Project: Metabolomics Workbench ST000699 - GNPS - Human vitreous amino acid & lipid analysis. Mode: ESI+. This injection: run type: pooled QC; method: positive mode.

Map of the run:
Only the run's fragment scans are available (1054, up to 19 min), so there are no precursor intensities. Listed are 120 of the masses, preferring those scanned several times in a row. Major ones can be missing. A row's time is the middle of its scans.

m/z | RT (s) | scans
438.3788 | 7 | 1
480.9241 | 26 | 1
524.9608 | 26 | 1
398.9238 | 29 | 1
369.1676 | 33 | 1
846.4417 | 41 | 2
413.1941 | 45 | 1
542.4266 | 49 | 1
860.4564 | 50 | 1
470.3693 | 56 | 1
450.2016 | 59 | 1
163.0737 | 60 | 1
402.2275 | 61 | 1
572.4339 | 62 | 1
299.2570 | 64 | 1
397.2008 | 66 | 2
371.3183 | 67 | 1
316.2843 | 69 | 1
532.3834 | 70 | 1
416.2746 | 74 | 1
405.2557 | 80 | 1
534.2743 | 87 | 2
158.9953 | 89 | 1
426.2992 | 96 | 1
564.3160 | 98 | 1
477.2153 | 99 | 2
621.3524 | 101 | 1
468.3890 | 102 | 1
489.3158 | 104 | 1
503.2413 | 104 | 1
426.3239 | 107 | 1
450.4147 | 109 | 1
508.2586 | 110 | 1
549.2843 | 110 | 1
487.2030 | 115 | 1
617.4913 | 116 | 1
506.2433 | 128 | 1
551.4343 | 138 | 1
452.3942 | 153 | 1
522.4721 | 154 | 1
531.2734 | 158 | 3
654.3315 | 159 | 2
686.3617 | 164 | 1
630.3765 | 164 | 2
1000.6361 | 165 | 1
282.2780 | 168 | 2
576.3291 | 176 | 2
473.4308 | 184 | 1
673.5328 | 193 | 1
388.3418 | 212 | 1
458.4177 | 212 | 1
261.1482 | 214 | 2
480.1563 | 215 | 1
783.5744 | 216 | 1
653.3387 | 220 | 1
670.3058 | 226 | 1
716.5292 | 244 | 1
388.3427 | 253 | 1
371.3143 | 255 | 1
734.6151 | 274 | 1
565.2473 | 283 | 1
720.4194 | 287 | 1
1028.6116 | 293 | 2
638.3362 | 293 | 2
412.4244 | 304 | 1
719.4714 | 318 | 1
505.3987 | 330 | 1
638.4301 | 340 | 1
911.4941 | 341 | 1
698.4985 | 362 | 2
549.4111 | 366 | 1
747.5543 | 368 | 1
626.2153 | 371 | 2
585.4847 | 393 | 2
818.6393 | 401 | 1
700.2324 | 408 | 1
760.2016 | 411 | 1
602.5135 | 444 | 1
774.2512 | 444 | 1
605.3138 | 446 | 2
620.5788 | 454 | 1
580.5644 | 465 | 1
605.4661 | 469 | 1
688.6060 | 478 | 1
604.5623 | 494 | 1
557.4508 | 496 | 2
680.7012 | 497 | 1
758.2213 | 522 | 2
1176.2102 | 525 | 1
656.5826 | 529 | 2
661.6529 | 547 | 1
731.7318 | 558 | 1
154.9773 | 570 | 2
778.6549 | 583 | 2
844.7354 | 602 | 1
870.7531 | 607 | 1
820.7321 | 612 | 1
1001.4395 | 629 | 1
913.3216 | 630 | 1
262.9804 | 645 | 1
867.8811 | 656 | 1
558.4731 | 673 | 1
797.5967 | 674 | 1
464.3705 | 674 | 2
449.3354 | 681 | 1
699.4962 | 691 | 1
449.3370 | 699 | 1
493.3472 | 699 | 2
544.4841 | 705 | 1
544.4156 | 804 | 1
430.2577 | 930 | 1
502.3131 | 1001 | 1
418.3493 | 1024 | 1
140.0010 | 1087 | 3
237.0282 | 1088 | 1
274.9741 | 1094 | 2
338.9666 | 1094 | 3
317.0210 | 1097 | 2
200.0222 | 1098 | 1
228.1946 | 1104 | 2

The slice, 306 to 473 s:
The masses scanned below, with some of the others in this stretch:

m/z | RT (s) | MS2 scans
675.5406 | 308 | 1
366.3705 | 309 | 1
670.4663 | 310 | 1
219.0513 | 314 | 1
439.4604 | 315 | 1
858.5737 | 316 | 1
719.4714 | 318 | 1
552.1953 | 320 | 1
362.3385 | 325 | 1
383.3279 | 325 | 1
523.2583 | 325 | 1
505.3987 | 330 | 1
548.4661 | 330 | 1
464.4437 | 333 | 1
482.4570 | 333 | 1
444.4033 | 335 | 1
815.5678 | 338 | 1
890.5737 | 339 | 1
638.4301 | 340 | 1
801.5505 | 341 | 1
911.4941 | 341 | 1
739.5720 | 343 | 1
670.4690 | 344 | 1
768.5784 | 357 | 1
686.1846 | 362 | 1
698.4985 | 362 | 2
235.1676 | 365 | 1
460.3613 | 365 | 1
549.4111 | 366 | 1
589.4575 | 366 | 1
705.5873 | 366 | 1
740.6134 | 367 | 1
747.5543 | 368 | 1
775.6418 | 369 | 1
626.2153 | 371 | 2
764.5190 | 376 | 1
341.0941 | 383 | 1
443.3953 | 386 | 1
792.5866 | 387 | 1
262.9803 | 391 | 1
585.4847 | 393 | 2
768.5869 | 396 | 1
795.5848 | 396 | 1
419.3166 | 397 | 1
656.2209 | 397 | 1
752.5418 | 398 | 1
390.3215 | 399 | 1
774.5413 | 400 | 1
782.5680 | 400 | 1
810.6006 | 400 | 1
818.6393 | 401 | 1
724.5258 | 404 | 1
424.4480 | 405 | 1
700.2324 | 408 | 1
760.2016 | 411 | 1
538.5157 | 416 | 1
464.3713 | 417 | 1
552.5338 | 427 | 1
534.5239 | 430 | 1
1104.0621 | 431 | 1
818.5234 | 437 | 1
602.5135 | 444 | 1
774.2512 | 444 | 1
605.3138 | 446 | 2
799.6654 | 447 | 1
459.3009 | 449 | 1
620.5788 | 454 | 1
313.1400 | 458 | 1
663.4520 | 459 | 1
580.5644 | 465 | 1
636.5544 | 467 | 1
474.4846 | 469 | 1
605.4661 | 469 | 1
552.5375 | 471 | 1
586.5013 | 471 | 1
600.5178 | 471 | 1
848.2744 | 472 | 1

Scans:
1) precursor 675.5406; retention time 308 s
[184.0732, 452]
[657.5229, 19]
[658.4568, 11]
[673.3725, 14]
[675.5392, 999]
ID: [M+H]+ of SM 32:1;O2, C37H75N2O6P (rule-based lipid annotation).

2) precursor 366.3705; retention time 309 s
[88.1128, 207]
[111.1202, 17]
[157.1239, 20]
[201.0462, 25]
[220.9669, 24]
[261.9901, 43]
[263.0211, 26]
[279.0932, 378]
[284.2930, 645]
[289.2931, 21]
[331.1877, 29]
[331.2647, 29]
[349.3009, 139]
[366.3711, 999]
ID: Peaks explained: 284.2930 C18H38NO+, 88.1128 C5H14N+. C24H48NO+; most likely C24H47NO as [M+H]+. No structure assigned.
Structure candidates for C24H47NO [M+H]+, most likely first: N-cyclohexyloctadecanamide, CCCCCCCCCCCCCCCCCC(=O)NC1CCCCC1 (51%); amylamine-C19:1, CCCCCCCCC=CCCCCCCCCC(=O)NCCCCC (5%); not listed (44%)

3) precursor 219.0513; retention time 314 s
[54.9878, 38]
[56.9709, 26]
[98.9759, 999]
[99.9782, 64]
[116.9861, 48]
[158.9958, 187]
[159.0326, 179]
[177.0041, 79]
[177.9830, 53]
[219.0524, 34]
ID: Reads as metal adduct ion.

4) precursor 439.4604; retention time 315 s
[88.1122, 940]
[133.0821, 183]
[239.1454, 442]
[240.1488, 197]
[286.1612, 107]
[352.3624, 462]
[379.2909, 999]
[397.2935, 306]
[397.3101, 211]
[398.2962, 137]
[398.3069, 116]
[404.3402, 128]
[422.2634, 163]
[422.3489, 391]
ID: Tentative composition C28H59N2O+. A better scan would help confirm this.

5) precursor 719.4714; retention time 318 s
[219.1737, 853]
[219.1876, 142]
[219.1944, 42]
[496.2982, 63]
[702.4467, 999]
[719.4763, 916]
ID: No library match. Ranked ion formulas (unconfirmed): C42H63N4O6+, score 0.10; C36H67N2O12+, score 0.09. Neutral losses: NH3 to 702.4467.

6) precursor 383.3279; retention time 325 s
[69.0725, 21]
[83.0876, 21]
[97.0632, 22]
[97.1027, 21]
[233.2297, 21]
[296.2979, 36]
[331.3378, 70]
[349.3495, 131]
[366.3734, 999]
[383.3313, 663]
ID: Tentative composition C27H43O+. The call may need more than this one scan. Some main peaks are unassigned, so the spectrum may be mixed.

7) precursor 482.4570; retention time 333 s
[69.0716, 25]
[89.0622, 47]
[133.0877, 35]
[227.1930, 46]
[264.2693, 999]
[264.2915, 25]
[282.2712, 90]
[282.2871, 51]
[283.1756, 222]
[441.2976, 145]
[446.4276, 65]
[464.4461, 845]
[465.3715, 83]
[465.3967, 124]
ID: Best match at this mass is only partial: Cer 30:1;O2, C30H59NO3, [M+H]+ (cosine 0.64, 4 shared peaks). Ranked ion formulas (unconfirmed): C30H60NO3+, score 0.90. Top candidate: [M+H]+ of C30H59NO3. Neutral losses: H2O to 464.4461.

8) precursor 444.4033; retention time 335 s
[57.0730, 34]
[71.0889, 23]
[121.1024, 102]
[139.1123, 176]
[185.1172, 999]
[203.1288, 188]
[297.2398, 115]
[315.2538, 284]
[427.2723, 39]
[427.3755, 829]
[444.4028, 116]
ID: Fragment formulas: 427.3755 C26H51O4+, 315.2538 C18H35O4+, 203.1288 C10H19O4+, 185.1172 C10H17O3+. Composition C26H54NO4+; not identified further.

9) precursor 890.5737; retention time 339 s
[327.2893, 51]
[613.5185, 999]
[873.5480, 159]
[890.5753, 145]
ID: C46H85NO13P+; most likely C46H81O13P as [M+NH4]+. No structure assigned. Class: Glycerophospholipids.

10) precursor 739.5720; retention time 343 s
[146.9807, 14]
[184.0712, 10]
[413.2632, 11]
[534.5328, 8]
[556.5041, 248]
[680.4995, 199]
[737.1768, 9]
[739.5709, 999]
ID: C40H81N2NaO6P+; most likely C40H81N2O6P as [M+Na]+. No structure assigned. Class: Sphingolipids.

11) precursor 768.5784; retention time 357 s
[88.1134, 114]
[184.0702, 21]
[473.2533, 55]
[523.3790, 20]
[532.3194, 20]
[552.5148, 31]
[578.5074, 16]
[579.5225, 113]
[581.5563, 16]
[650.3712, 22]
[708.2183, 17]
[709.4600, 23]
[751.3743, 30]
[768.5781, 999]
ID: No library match. No confident formula. Small ions: 88.1134 C5H14N+.

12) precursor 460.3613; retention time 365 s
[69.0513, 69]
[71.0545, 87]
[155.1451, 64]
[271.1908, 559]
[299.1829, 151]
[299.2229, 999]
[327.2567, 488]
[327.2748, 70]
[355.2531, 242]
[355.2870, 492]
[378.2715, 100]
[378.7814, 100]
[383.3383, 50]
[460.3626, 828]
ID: Composition C25H50NO6+; not identified further. Class: Glycerolipids.

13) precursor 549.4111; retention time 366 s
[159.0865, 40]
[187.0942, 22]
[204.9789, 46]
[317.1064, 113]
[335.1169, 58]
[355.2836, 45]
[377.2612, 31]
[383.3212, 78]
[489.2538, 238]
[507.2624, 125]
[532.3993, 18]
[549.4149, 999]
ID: Composition C31H58NaO6+; not identified further. This ion alone may not settle the call.

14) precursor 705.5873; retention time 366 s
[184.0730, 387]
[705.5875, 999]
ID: Composition C39H82N2O6P+; not identified further. Class: Sphingolipids.

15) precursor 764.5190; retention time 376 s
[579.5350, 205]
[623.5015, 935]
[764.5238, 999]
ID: Level 3: PE 38:6 | C43H74NO8P | [M+H]+.

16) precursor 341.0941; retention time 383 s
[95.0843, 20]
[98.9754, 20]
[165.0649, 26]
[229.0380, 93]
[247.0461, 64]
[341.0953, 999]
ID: C19H18O4P+; most likely C19H17O4P as [M+H]+. No structure assigned.

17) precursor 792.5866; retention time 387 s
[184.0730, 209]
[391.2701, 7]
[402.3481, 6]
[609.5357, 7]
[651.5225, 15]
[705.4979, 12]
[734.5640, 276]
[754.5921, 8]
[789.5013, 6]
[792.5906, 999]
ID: ether phosphatidylcholine; PC O-38:6; C46H82NO7P; [M+H]+.

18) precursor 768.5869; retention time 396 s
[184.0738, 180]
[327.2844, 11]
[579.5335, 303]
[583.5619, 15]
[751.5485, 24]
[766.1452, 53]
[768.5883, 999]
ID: Lipid: PC O-36:4 (C44H82NO7P, [M+H]+).

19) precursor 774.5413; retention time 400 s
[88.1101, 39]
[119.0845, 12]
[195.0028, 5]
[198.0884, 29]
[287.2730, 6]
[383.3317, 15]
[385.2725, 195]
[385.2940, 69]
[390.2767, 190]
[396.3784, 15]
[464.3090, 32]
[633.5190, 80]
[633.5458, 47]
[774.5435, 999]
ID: C45H77NO7P+; most likely C45H76NO7P as [M+H]+. No structure assigned.

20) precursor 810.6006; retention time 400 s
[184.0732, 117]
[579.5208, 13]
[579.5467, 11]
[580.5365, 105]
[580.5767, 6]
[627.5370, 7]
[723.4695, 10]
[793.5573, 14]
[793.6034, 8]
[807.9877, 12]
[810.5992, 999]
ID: Level 3: PC 38:4 | C46H84NO8P | [M+H]+. Sum composition; the individual chains are not resolved.

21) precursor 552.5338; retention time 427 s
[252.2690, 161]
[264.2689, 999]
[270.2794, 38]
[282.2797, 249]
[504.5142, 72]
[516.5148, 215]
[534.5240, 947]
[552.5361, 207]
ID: ceramide; Cer 18:1;O2/17:0; C35H69NO3; [M+H]+.

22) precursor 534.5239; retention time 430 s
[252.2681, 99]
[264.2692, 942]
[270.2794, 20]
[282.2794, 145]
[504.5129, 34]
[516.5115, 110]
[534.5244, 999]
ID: Comes out with scan 21, and together they fit one molecule, C35H69NO3, as [M+H]+ there and [M+H-H2O]+ here. So this ion is probably C35H68NO2+.

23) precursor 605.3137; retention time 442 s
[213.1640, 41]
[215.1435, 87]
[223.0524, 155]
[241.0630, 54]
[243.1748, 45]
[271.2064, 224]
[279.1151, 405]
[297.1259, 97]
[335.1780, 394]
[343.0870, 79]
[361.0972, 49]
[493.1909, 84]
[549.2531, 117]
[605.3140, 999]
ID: Assigned ions: 335.1780 C19H28O3P+, 271.2064 C19H27O+. Level 3: C33H50O6P2 | [M+H]+ | Bis (2,4-di-tert-butylphenyl) pentaerythritol diphosphite or isomer | C12(COP(Oc3ccc(C(C)(C)C)cc3C(C)(C)C)OC1)COP(Oc1ccc(C(C)(C)C)cc1C(C)(C)C)OC2

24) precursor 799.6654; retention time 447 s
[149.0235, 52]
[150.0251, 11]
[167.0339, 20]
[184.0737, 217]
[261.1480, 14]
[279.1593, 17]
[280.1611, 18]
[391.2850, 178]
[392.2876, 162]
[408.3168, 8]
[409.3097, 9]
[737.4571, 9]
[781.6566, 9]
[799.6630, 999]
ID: [M+H]+ of SM 41:2;O2, C46H91N2O6P (rule-based lipid annotation).

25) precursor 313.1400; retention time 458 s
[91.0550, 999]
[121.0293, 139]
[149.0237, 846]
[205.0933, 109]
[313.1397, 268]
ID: [M+H]+ of C19H20O4: Benzyl butyl phthalate, CCCCOC(=O)c1ccccc1C(=O)OCc1ccccc1, or an isomer much like it.
Structure candidates for C19H20O4 [M+H]+, most likely first: Benzyl butyl phthalate, CCCCOC(=O)c1ccccc1C(=O)OCc1ccccc1 (45%); not listed (55%)

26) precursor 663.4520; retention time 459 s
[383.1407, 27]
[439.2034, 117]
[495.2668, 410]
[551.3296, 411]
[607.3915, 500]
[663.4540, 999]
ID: C42H63O4P, seen as [M+H]+. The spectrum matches Tris(2,4-di-tert-butylphenyl)phosphate, CC(C)(C)c1ccc(OP(=O)(Oc2ccc(C(C)(C)C)cc2C(C)(C)C)Oc2ccc(C(C)(C)C)cc2C(C)(C)C)c(C(C)(C)C)c1 (MSI level 2). (Organic acids and derivatives / Organic phosphoric acids and derivatives)

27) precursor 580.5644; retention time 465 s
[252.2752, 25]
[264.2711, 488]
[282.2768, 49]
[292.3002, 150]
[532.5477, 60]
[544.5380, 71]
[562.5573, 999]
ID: Fragments are those of a ceramide. Mass fits Cer 37:1;O2, C37H73NO3, as [M+H]+. Sum composition; the individual chains are not resolved.

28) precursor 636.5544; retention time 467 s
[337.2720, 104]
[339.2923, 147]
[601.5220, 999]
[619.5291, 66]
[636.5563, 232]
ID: Assigned product ions: 619.5291 C39H71O5+, 601.5220 C39H69O4+, 337.2720 C21H37O3+. C39H74NO5+; most likely C39H70O5 as [M+NH4]+. No structure assigned. Class: Glycerolipids.

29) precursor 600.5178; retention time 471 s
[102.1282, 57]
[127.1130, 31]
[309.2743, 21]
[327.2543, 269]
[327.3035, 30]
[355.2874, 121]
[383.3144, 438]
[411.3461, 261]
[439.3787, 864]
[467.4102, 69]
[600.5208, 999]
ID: Fragment formulas: 439.3787 C27H51O4+, 383.3144 C23H43O4+, 327.2543 C19H35O4+. triacylglycerol; TG 32:0; C35H66O6; [M+NH4]+.

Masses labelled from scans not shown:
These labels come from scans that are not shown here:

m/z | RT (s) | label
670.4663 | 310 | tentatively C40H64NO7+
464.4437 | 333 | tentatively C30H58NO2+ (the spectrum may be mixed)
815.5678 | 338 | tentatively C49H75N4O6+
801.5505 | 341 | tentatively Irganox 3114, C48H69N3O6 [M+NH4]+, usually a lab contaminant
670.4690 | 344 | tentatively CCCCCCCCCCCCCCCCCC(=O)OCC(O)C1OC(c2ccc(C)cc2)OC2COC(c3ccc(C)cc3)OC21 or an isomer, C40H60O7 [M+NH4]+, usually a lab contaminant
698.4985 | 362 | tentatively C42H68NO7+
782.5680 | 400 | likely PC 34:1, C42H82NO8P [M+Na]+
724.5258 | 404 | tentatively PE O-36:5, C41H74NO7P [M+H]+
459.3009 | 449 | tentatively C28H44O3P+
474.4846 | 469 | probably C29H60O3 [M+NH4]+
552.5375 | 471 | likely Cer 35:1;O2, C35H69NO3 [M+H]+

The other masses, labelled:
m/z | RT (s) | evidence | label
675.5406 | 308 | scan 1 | SM 32:1;O2, C37H75N2O6P [M+H]+
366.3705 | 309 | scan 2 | probably C24H47NO [M+H]+
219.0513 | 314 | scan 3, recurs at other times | probably a metal adduct ion (perhaps background, or a peak's tail)
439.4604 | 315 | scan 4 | tentatively C28H59N2O+
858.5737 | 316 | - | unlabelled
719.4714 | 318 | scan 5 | unlabelled
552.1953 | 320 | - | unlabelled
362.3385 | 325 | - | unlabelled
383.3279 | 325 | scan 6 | tentatively C27H43O+ (the spectrum may be mixed)
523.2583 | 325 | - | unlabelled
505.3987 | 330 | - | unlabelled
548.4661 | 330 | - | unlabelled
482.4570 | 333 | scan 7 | unlabelled
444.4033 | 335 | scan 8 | C26H54NO4+
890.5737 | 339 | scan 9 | probably C46H81O13P [M+NH4]+
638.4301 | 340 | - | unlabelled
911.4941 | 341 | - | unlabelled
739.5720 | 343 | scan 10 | probably C40H81N2O6P [M+Na]+
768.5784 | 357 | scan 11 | unlabelled
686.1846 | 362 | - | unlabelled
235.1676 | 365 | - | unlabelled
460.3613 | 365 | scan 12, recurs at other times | C25H50NO6+ (perhaps background, or a peak's tail)
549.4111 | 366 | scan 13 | probably C31H58NaO6+
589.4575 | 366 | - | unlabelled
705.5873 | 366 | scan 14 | C39H82N2O6P+
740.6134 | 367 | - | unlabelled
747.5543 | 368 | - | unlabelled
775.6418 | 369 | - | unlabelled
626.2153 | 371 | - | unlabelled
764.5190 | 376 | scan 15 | PE 38:6, C43H74NO8P [M+H]+
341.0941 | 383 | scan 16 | probably C19H17O4P [M+H]+
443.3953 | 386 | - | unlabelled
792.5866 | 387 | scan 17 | PC O-38:6, C46H82NO7P [M+H]+
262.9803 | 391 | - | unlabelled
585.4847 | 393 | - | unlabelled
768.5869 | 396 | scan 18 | PC O-36:4, C44H82NO7P [M+H]+
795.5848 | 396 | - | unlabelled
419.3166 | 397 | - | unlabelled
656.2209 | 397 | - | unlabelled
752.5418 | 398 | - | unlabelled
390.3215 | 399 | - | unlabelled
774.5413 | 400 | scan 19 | probably C45H76NO7P [M+H]+
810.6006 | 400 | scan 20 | PC 38:4, C46H84NO8P [M+H]+
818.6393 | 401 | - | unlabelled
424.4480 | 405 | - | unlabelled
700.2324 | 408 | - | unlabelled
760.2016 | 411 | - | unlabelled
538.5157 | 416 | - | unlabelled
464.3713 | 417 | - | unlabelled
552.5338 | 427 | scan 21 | Cer 18:1;O2/17:0, C35H69NO3 [M+H]+
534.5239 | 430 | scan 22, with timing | probably [M+H-H2O]+ of the molecule that gives 552.5338 (Cer 18:1;O2/17:0)
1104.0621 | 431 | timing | probably [2M+H]+ of the molecule that gives 552.5338 (Cer 18:1;O2/17:0)
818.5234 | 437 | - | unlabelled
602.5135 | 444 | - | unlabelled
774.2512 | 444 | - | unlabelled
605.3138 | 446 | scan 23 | tentatively Bis (2,4-di-tert-butylphenyl) pentaerythritol diphosphite or an isomer, C33H50O6P2 [M+H]+, usually a lab contaminant
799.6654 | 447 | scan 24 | SM 41:2;O2, C46H91N2O6P [M+H]+
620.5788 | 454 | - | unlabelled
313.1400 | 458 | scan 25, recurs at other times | Benzyl butyl phthalate or an isomer, C19H20O4 [M+H]+, usually a lab contaminant (perhaps background, or a peak's tail)
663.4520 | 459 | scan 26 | putatively Tris(2,4-di-tert-butylphenyl)phosphate, C42H63O4P [M+H]+, usually a lab contaminant
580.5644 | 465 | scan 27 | Cer 37:1;O2, C37H73NO3 [M+H]+
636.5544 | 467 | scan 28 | probably C39H70O5 [M+NH4]+
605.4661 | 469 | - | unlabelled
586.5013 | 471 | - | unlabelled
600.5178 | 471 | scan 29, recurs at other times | TG 32:0, C35H66O6 [M+NH4]+ (perhaps background, or a peak's tail)
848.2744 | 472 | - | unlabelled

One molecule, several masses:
- At 427 s, 3 masses probably come from one molecule, Cer 18:1;O2/17:0 (C35H69NO3): 552.5338 [M+H]+, 534.5239 [M+H-H2O]+ and 1104.0621 [2M+H]+.